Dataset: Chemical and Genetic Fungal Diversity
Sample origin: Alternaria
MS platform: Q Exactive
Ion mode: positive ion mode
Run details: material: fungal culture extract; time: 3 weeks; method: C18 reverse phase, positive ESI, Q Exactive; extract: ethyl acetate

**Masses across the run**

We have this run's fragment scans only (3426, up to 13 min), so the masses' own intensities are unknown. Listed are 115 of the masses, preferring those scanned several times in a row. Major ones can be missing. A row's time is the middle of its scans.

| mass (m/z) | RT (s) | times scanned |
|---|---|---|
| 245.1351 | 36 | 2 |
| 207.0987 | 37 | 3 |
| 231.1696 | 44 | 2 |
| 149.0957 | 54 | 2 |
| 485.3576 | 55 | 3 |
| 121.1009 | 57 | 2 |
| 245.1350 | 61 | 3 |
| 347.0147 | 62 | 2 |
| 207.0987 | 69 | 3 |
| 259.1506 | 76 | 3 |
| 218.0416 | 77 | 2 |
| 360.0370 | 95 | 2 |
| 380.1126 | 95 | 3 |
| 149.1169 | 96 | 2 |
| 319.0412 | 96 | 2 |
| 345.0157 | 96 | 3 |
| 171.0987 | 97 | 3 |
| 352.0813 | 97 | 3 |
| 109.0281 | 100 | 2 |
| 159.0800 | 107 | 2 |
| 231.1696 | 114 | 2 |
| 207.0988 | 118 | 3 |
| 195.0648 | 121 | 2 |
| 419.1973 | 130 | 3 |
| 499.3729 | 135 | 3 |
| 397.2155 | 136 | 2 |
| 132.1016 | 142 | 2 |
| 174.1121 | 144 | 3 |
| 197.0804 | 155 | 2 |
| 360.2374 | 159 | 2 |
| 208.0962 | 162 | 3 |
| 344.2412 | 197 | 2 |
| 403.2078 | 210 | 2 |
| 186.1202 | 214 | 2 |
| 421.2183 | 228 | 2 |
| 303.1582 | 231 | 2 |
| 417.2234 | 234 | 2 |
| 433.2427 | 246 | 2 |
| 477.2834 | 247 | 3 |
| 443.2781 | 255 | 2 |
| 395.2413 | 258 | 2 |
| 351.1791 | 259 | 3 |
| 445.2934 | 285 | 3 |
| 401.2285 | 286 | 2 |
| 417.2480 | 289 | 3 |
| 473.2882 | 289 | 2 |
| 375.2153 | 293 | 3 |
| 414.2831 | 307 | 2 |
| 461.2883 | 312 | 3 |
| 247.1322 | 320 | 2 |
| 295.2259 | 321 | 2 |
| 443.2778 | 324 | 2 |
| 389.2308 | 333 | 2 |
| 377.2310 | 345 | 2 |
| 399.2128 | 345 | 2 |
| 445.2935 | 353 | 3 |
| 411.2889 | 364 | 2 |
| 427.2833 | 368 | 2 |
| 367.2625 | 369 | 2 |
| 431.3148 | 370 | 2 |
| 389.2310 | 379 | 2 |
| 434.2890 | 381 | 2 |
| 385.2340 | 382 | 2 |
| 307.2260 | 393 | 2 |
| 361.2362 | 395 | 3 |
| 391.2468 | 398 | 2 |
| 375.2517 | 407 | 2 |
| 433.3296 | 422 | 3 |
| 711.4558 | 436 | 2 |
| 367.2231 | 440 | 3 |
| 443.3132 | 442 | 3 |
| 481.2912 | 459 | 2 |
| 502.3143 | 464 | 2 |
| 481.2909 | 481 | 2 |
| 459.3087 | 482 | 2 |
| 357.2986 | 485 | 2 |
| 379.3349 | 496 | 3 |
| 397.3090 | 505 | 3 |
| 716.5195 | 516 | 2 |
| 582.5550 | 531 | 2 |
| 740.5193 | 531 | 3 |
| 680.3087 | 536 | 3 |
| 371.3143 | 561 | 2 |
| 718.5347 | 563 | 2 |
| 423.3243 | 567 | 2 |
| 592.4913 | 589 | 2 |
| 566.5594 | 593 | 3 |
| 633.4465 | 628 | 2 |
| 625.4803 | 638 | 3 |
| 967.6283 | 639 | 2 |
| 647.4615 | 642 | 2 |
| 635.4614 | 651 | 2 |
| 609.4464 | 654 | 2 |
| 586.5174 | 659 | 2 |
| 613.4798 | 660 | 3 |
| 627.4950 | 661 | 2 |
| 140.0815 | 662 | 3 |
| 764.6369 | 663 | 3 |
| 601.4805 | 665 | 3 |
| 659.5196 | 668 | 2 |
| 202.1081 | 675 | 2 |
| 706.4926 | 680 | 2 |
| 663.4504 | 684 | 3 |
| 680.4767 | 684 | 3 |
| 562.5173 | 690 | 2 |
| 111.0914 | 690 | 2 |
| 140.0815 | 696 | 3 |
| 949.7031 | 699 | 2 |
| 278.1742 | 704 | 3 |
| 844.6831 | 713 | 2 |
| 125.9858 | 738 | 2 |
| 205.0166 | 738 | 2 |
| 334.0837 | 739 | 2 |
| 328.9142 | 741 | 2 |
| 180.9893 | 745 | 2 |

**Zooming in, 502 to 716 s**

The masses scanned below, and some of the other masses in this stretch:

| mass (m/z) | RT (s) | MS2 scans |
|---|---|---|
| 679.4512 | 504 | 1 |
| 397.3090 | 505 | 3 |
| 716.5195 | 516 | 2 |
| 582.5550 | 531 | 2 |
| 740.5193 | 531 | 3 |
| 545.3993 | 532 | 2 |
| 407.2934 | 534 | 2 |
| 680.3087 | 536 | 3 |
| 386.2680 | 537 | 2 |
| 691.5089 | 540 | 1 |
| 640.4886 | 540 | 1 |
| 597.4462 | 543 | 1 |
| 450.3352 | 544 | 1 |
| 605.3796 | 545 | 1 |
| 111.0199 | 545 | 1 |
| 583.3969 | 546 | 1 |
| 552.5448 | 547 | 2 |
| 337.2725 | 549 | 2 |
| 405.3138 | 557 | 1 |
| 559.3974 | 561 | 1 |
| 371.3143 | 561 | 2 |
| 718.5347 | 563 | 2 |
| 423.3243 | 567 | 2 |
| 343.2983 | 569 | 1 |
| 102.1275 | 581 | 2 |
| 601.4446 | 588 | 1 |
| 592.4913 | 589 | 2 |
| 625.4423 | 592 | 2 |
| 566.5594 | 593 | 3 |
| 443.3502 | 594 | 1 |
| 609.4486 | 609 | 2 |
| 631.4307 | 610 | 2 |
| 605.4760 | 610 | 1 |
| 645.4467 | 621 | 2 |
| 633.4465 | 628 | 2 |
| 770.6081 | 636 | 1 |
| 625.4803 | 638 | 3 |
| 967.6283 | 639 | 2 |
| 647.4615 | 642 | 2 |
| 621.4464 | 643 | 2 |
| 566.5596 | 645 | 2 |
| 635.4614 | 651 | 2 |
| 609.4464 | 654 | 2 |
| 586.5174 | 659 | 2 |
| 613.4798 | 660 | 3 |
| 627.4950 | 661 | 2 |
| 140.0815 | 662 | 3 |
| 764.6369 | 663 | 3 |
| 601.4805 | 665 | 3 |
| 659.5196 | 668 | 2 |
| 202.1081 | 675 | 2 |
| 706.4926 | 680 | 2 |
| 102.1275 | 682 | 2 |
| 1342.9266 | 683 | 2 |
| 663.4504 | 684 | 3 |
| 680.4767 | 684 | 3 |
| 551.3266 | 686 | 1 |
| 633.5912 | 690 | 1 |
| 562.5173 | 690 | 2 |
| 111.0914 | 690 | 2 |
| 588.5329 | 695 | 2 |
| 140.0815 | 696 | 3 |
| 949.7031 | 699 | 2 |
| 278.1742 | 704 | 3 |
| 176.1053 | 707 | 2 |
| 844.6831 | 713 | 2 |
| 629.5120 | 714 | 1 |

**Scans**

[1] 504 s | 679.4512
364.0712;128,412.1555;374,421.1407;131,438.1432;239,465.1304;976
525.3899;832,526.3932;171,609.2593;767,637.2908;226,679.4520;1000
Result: Composition C40H64NaO7+; not identified further. Another ion of the same compound would help confirm this. Much of the strong signal is not assigned to this ion.

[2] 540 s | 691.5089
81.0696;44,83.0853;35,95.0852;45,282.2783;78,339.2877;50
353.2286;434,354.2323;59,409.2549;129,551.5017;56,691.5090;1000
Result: By mass alone: 95.0852 C7H11+, 83.0853 C6H11+, 81.0696 C6H9+. Formula: undetermined. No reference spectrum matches.

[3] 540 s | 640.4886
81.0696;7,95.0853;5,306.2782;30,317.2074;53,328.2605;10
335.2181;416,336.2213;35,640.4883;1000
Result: Best ion formula, uncertain: C38H67NNaO5+. (p = 0.57).
Peak assignments:
640.4883 C38H67NNaO5+ precursor
335.2181 C18H32NaO4+
317.2074 C18H30NaO3+
306.2782 C20H36NO+

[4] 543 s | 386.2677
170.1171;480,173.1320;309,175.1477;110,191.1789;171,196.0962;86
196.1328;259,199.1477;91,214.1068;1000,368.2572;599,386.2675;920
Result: C24H36NO3+; most likely C24H35NO3 as [M+H]+. No structure assigned. (p = 0.92).
Peak assignments:
386.2675 C24H36NO3+ precursor
368.2572 C24H34NO2+ (H2O lost)
199.1477 C15H19+
196.1328 C11H18NO2+
196.0962 C10H14NO3+
191.1789 C14H23+
175.1477 C13H19+
173.1320 C13H17+
170.1171 C9H16NO2+

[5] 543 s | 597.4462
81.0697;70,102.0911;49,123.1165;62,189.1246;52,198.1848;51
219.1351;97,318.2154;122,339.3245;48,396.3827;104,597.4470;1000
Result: C36H62NaO5+; most likely C36H62O5 as [M+Na]+. No structure assigned. A better scan would help confirm this. (p = 0.71).
Chance of each structure for C36H62O5 [M+Na]+:
CCCCCC=CCC=CCCCCCCCC(=O)OOOC(=O)CCCCCCCC=CCC=CCCCCC: 0.08
none of these: 0.92
Peak assignments:
597.4470 C36H62NaO5+ precursor
339.3245 C22H43O2+
219.1351 C12H20NaO2+
189.1246 C11H18NaO+
123.1165 C9H15+
81.0697 C6H9+

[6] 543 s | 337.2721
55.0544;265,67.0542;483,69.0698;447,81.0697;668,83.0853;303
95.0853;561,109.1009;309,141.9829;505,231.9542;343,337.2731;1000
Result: A weak lead: MG 18:2, C21H38O4, [M+H-H2O]+. (p = 0.67).
Peak assignments:
337.2731 C21H37O3+ precursor
109.1009 C8H13+
95.0853 C7H11+
83.0853 C6H11+
81.0697 C6H9+
69.0698 C5H9+
67.0542 C5H7+
55.0544 C4H7+

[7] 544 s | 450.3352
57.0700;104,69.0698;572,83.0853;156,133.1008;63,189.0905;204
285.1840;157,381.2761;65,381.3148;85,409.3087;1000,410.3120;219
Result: Candidate ion formulas, none certain: C30H44NO2+ 0.78. Assuming C30H44NO2+: assigned ions: 409.3087 C28H41O2+, 381.3148 C27H41O+, 285.1840 C19H25O2+, 189.0905 C12H13O2+, 133.1008 C10H13+, 83.0853 C6H11+, 69.0698 C5H9+, 57.0700 C4H9+. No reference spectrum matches.

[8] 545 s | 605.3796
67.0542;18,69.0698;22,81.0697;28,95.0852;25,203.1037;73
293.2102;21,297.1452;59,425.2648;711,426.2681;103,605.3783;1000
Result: Best ion formula, uncertain: C36H54NaO6+. A better scan would help confirm this. (p = 0.83).
Peak assignments:
605.3783 C36H54NaO6+ precursor
425.2648 C25H38NaO4+
297.1452 C17H22NaO3+
203.1037 C11H16NaO2+

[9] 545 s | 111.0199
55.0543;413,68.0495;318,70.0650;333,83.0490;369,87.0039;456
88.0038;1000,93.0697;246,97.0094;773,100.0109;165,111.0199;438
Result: Formula: undetermined. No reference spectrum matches.

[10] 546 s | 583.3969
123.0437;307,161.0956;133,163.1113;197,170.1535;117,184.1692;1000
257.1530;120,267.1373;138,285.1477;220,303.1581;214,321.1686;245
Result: Best ion formula, uncertain: C34H56NaO6+. Another ion of the same compound would help confirm this. (p = 0.54).
Peak assignments:
321.1686 C18H25O5+
303.1581 C18H23O4+
285.1477 C18H21O3+
267.1373 C18H19O2+
257.1530 C17H21O2+
163.1113 C11H15O+
161.0956 C11H13O+
123.0437 C7H7O2+

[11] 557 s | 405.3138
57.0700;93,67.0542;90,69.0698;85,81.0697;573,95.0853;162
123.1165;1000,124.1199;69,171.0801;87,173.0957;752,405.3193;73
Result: Best ion formula, uncertain: C29H41O+. Another ion of the same compound would help confirm this. (p = 0.90).
Peak assignments:
173.0957 C12H13O+
171.0801 C12H11O+
123.1165 C9H15+
95.0853 C7H11+
81.0697 C6H9+
69.0698 C5H9+
67.0542 C5H7+
57.0700 C4H9+

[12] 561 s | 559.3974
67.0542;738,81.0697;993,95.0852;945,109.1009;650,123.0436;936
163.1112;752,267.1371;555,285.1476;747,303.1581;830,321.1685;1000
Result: Best ion formula, uncertain: C34H55O6+. (p = 0.82).
Peak assignments:
321.1685 C18H25O5+
303.1581 C18H23O4+
285.1476 C18H21O3+
267.1371 C18H19O2+
163.1112 C11H15O+
123.0436 C7H7O2+
109.1009 C8H13+
95.0852 C7H11+
81.0697 C6H9+
67.0542 C5H7+

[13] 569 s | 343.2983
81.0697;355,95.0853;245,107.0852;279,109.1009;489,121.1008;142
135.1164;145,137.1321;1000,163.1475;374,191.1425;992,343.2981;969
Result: Composition C24H39O+; not identified further. (p = 0.99).
Peak assignments:
343.2981 C24H39O+ precursor
191.1425 C13H19O+
163.1475 C12H19+
137.1321 C10H17+
135.1164 C10H15+
109.1009 C8H13+
107.0852 C8H11+
95.0853 C7H11+
81.0697 C6H9+

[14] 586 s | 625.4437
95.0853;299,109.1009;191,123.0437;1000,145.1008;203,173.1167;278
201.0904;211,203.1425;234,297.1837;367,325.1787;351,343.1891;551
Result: C39H61O6+; most likely C39H60O6 as [M+H]+. No structure assigned. (p = 0.77).
Peak assignments:
343.1891 C21H27O4+
325.1787 C21H25O3+
297.1837 C20H25O2+
203.1425 C14H19O+
201.0904 C13H13O2+
173.1167 C9H17O3+
145.1008 C11H13+
123.0437 C7H7O2+
109.1009 C8H13+
95.0853 C7H11+

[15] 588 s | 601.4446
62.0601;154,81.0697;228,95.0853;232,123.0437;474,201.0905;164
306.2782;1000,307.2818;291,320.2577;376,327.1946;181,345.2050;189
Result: By mass alone: 123.0437 C7H7O2+, 95.0853 C7H11+, 81.0697 C6H9+, 62.0601 C2H8NO+. Formula: undetermined. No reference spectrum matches.

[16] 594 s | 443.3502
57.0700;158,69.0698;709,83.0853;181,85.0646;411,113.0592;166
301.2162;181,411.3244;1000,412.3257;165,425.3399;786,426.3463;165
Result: Composition C29H47O3+; not identified further. (p = 1.00). Class: Steroids and steroid derivatives.
Peak assignments:
425.3399 C29H45O2+ (H2O lost)
411.3244 C28H43O2+ (CH4O lost)
301.2162 C20H29O2+
113.0592 C6H9O2+
85.0646 C5H9O+
83.0853 C6H11+
69.0698 C5H9+
57.0700 C4H9+

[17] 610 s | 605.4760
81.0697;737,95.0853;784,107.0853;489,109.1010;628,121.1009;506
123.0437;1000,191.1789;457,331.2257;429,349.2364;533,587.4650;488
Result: C37H65O6+; most likely C37H64O6 as [M+H]+. No structure assigned. (p = 0.96). Class: Prenol lipids.
Peak assignments:
587.4650 C37H63O5+ (H2O lost)
349.2364 C21H33O4+
331.2257 C21H31O3+
191.1789 C14H23+
123.0437 C7H7O2+
109.1010 C8H13+
107.0853 C8H11+
95.0853 C7H11+
81.0697 C6H9+

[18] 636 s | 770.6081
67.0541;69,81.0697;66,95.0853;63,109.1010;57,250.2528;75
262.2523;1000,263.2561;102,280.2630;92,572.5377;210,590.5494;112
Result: [M+H]+ of HexCer 38:2;O3, C44H83NO9. (p = 0.92).
Peak assignments:
590.5494 C38H72NO3+
572.5377 C38H70NO2+
280.2630 C18H34NO+
262.2523 C18H32N+
250.2528 C17H32N+
109.1010 C8H13+
95.0853 C7H11+
81.0697 C6H9+
67.0541 C5H7+

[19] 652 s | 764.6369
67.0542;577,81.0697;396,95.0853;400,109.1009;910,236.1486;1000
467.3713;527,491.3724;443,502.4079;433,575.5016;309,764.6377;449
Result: Lipid: DGTS 36:2 (C46H85NO7, [M+H]+).
Peak assignments:
764.6377 C46H86NO7+ precursor
575.5016 C37H67O4+
502.4079 C28H56NO6+
491.3724 C30H51O5+
467.3713 C28H51O5+
236.1486 C10H22NO5+
109.1009 C8H13+
95.0853 C7H11+
81.0697 C6H9+
67.0542 C5H7+

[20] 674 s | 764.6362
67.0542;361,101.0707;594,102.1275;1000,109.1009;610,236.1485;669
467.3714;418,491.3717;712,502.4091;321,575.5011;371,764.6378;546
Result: [M+H]+ of DGTS 36:2, C46H85NO7 (rule-based lipid annotation). Only the total of carbons and double bonds is known.
Peak assignments:
764.6378 C46H86NO7+ precursor
575.5011 C37H67O4+
502.4091 C28H56NO6+
491.3717 C30H51O5+
467.3714 C28H51O5+
236.1485 C10H22NO5+
109.1009 C8H13+
102.1275 C6H16N+
67.0542 C5H7+

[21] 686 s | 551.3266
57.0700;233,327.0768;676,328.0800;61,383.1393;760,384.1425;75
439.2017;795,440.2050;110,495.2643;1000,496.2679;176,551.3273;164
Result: Composition C34H48O4P+; not identified further. (p = 0.99). Class: Organic phosphoric acids and derivatives.
Peak assignments:
551.3273 C34H48O4P+ precursor
495.2643 C30H40O4P+ (C4H8 lost)
439.2017 C26H32O4P+
383.1393 C22H24O4P+
327.0768 C18H16O4P+
57.0700 C4H9+

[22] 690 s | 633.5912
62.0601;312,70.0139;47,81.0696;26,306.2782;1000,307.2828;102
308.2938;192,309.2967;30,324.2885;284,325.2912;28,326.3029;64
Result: Best ion formula, uncertain: C40H77N2O3+. Another ion of the same compound would help confirm this. (p = 0.53).
Peak assignments:
324.2885 C20H38NO2+
308.2938 C20H38NO+
306.2782 C20H36NO+
62.0601 C2H8NO+

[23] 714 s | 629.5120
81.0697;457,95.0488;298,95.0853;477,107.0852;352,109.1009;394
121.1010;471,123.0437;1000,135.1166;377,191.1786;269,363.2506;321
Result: Composition C40H69O5+; not identified further. (p = 0.93).
Peak assignments:
191.1786 C14H23+
135.1166 C10H15+
123.0437 C7H7O2+
109.1009 C8H13+
107.0852 C8H11+
95.0853 C7H11+
95.0488 C6H7O+
81.0697 C6H9+

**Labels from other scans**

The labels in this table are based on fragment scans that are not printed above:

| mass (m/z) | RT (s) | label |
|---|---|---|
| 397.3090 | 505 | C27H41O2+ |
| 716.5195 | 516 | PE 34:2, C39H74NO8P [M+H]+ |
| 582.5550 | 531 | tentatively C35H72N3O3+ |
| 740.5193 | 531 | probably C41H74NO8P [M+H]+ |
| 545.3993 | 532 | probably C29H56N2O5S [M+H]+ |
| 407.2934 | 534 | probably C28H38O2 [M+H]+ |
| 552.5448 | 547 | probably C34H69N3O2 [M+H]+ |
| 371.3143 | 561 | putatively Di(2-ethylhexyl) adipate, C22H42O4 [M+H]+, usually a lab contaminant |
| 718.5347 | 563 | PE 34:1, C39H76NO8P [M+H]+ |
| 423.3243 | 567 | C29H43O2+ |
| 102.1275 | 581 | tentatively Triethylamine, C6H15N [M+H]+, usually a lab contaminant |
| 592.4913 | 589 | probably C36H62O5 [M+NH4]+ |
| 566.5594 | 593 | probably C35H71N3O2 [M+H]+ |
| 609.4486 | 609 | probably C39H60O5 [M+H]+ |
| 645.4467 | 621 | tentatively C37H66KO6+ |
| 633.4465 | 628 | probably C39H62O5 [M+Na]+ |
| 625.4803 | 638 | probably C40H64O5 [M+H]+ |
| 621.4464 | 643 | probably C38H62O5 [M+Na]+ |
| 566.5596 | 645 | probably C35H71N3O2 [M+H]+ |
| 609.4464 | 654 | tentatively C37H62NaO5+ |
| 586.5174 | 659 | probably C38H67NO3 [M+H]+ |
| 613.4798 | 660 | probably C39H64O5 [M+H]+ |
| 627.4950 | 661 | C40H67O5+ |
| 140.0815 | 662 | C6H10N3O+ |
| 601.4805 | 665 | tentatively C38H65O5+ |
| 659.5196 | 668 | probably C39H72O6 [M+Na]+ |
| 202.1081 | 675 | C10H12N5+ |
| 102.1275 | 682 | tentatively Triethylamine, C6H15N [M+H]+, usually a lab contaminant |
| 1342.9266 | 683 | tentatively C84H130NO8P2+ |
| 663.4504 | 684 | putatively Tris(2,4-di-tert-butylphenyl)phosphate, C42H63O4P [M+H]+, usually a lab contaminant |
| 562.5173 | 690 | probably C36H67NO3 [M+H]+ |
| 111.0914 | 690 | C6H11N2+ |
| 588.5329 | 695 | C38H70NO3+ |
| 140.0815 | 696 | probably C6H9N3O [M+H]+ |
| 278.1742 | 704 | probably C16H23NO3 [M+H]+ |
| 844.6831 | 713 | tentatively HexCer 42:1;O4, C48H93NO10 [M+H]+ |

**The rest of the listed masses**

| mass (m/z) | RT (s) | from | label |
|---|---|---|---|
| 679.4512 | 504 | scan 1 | probably C40H64NaO7+ (the spectrum may be mixed) |
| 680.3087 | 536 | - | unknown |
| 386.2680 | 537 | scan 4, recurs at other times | probably C24H35NO3 [M+H]+ (perhaps background, or a peak's tail) |
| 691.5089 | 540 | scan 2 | unknown |
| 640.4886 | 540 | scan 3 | tentatively C38H67NNaO5+ |
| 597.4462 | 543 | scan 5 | probably C36H62O5 [M+Na]+ |
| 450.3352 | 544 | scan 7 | unknown |
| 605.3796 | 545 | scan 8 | tentatively C36H54NaO6+ |
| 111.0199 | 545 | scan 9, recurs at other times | unknown (perhaps background, or a peak's tail) |
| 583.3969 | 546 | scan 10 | tentatively C34H56NaO6+ |
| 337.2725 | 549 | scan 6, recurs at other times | tentatively MG 18:2, C21H38O4 [M+H-H2O]+ (perhaps background, or a peak's tail) |
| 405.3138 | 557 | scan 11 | tentatively C29H41O+ |
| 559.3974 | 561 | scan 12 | tentatively C34H55O6+ |
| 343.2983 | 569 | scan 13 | C24H39O+ |
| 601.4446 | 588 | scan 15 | unknown |
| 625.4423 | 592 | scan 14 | probably C39H60O6 [M+H]+ |
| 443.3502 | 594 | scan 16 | C29H47O3+ |
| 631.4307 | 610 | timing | probably [M+Na]+ of the molecule that gives 609.4486 (C39H60O5) |
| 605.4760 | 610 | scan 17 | probably C37H64O6 [M+H]+ |
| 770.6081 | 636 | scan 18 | HexCer 38:2;O3, C44H83NO9 [M+H]+ |
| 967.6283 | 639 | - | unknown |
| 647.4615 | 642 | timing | probably [M+Na]+ of the molecule that gives 625.4803 (C40H64O5) |
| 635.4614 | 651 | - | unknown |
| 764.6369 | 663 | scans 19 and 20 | DGTS 36:2, C46H85NO7 [M+H]+ |
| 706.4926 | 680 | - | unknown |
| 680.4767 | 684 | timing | probably [M+NH4]+ of the molecule that gives 663.4504 (putatively Tris(2,4-di-tert-butylphenyl)phosphate), usually a lab contaminant |
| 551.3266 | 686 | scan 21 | C34H48O4P+ |
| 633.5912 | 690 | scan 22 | tentatively C40H77N2O3+ |
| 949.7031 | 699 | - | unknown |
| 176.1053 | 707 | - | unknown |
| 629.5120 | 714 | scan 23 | C40H69O5+ |

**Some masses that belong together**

- At 609 s, 2 masses probably come from one molecule, C39H60O5: 609.4486 [M+H]+ and 631.4307 [M+Na]+.
- At 638 s, 2 masses probably come from one molecule, C40H64O5: 625.4803 [M+H]+ and 647.4615 [M+Na]+.
- At 684 s, 2 masses probably come from one molecule, putatively Tris(2,4-di-tert-butylphenyl)phosphate (C42H63O4P), usually a lab contaminant: 663.4504 [M+H]+ and 680.4767 [M+NH4]+.